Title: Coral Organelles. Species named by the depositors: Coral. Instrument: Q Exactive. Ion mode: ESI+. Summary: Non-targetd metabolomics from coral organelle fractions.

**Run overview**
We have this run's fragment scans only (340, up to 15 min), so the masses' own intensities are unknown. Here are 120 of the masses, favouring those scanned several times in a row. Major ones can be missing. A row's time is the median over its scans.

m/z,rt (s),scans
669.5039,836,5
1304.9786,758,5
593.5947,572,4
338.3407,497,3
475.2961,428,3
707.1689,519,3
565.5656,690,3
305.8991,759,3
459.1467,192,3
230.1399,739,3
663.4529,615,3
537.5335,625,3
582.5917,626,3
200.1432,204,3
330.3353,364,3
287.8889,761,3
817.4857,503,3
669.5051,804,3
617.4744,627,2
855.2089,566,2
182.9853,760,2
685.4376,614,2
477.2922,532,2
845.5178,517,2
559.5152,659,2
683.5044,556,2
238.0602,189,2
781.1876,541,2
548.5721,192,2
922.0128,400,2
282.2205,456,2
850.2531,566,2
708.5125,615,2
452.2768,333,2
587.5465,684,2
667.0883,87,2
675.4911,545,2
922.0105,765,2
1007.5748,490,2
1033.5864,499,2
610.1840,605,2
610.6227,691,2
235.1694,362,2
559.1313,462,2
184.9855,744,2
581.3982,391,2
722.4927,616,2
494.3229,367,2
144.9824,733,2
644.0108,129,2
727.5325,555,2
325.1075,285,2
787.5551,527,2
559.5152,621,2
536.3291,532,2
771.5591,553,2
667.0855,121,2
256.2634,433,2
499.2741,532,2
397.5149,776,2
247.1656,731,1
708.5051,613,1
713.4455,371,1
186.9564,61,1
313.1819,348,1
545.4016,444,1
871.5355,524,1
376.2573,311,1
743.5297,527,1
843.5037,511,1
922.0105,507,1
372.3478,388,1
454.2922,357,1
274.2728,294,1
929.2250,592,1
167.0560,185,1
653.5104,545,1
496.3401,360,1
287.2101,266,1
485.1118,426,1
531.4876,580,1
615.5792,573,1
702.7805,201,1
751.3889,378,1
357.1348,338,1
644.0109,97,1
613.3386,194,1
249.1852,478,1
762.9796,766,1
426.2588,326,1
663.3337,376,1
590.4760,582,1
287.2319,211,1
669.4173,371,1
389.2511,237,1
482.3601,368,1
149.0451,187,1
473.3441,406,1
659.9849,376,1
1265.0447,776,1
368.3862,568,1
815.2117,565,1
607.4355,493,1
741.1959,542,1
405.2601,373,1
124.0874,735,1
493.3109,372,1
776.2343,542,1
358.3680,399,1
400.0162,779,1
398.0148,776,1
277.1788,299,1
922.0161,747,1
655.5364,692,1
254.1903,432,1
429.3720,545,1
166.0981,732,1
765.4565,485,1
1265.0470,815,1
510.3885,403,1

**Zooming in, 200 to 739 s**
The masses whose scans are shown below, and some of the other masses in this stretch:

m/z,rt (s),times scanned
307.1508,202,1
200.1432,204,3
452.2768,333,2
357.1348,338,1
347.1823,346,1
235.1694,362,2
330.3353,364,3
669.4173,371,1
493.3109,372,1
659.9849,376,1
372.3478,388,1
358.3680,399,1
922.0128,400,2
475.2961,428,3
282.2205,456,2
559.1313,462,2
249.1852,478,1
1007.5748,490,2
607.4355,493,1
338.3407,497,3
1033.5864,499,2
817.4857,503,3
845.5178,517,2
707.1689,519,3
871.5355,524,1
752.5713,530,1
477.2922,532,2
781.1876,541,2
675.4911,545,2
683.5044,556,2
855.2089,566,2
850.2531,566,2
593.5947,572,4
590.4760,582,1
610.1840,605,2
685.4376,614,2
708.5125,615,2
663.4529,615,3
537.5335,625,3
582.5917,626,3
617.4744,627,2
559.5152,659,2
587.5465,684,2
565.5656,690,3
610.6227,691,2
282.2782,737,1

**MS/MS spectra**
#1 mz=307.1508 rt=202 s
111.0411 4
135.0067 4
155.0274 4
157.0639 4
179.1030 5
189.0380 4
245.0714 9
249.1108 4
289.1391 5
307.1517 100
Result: Ion formula probably C15H24NaO5+. This scan alone may not settle the call.

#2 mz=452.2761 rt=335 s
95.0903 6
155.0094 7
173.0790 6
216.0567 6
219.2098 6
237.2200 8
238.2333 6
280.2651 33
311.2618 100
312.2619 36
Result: Ion formula probably C21H43NO7P+. Much of the strong signal is not assigned to this ion.

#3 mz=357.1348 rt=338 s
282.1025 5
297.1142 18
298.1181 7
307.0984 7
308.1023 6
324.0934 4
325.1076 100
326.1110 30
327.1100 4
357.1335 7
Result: Precursor loses CH4O to 325.1076, C2H4O2 to 297.1142. No confident formula. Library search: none.

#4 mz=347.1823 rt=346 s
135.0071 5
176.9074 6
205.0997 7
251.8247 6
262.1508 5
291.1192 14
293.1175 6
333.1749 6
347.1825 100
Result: Ion formula probably C18H28NaO5+. This ion alone may not settle the call.

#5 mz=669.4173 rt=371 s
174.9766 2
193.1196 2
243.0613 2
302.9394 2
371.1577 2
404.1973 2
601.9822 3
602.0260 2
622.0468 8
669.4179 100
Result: No confident formula. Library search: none.

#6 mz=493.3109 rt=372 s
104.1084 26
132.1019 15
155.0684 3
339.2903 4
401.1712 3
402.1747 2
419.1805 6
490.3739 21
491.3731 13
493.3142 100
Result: Small ions: 132.1019 C6H14NO2+. No confident formula. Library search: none.

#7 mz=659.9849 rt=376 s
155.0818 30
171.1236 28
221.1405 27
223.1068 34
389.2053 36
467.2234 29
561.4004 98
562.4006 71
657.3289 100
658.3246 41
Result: Small ions: 171.1236 C7H15N4O+, 155.0818 C7H11N2O2+. No confident formula. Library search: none.

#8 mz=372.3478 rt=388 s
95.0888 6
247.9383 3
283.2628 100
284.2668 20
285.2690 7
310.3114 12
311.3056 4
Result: Tentatively 2-hexadecanoyloxyethyl-(2-hydroxyethyl)-dimethylazanium, CCCCCCCCCCCCCCCC(=O)OCC[N+](C)(C)CCO or a related isomer (C22H46NO3, [M]+).
Peak formulas, by exact mass:
  283.2628: C18H35O2+
  310.3114: C20H40NO+

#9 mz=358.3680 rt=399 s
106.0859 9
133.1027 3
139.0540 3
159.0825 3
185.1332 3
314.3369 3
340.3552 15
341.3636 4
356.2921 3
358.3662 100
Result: Ion formula probably C22H48NO2+.

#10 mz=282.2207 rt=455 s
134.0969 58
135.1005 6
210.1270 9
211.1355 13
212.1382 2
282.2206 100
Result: [M+H]+ of C20H27N; best candidate, uncertain: N-phenyl-4-(2,4,4-trimethylpentan-2-yl)aniline, CC(C)(C)CC(C)(C)c1ccc(Nc2ccccc2)cc1. Class: Benzene and substituted derivatives.
Structure candidates for C20H27N [M+H]+, most likely first:
  N-phenyl-4-(2,4,4-trimethylpentan-2-yl)aniline, CC(C)(C)CC(C)(C)c1ccc(Nc2ccccc2)cc1: 58%
  DBDPA, CC(C)(C)c1ccc(Nc2ccc(C(C)(C)C)cc2)cc1: 10%
  4-(2-methylheptan-2-yl)-N-phenylaniline, CCCCCC(C)(C)c1ccc(Nc2ccccc2)cc1: 6%
  none of these: 26%
Peak formulas, by exact mass:
  134.0969: C9H12N+
  210.1270: C15H16N+
  211.1355: C15H17N+•
  282.2206: C20H28N+ precursor

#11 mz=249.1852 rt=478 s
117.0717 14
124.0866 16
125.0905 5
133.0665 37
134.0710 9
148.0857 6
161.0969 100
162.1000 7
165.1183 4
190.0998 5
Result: Ion formula probably C16H25O2+. The call may need more than this one scan.
Peak formulas, by exact mass:
  161.0969: C11H13O+

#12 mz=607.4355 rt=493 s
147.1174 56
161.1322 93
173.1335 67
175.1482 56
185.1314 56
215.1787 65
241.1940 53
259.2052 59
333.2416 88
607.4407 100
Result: Small ions: 161.1322 C12H17+, 147.1174 C11H15+. No confident formula. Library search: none.

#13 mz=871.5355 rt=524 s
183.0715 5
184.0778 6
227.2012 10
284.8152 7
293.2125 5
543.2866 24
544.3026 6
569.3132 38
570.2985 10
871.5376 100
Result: No confident formula. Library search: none.

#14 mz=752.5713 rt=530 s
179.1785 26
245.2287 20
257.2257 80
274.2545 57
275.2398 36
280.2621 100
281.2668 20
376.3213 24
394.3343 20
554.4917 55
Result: Ion formula probably C43H78NO9+. This scan alone may not settle the call.

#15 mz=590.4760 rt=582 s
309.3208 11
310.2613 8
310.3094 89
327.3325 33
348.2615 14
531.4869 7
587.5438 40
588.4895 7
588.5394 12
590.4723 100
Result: No confident formula. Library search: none.

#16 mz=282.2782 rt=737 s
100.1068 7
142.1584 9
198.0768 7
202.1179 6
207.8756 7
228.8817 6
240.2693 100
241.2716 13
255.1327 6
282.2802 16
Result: Ion C18H36NO+, likely [M+H]+ of C18H35NO; structure open. This scan alone may not settle the call.
Peak formulas, by exact mass:
  142.1584: C9H20N+
  240.2693: C16H34N+
  282.2802: C18H36NO+ precursor

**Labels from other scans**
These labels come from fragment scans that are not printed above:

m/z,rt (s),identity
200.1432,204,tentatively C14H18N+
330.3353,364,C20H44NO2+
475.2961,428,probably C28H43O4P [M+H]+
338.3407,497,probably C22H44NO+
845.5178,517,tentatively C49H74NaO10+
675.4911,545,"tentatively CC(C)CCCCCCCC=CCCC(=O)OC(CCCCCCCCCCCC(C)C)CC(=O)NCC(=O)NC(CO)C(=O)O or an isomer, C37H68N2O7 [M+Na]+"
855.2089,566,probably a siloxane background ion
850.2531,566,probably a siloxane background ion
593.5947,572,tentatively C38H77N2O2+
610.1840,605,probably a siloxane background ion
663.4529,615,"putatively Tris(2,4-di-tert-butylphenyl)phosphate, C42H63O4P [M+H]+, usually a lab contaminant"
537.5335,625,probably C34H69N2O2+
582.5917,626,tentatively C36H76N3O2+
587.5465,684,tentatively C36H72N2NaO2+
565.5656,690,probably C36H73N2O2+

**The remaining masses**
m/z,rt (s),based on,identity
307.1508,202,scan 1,tentatively C15H24NaO5+
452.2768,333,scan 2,tentatively C21H43NO7P+ (the spectrum may be mixed)
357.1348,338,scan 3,unknown
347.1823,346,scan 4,tentatively C18H28NaO5+
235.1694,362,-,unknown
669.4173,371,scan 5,unknown
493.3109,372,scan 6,unknown
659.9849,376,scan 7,unknown
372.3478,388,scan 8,"tentatively 2-hexadecanoyloxyethyl-(2-hydroxyethyl)-dimethylazanium or an isomer, C22H46NO3 [M]+"
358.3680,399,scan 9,tentatively C22H48NO2+
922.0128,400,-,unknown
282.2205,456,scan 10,"tentatively N-phenyl-4-(2,4,4-trimethylpentan-2-yl)aniline, C20H27N [M+H]+, usually a lab contaminant"
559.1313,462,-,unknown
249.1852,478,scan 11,tentatively C16H25O2+
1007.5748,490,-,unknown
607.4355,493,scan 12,unknown
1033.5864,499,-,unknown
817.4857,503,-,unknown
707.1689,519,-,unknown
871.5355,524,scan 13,unknown
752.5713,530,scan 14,tentatively C43H78NO9+
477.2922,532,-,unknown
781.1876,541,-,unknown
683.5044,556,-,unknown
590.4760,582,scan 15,unknown
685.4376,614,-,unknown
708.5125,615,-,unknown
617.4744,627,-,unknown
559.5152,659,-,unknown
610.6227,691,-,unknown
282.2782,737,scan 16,probably C18H35NO [M+H]+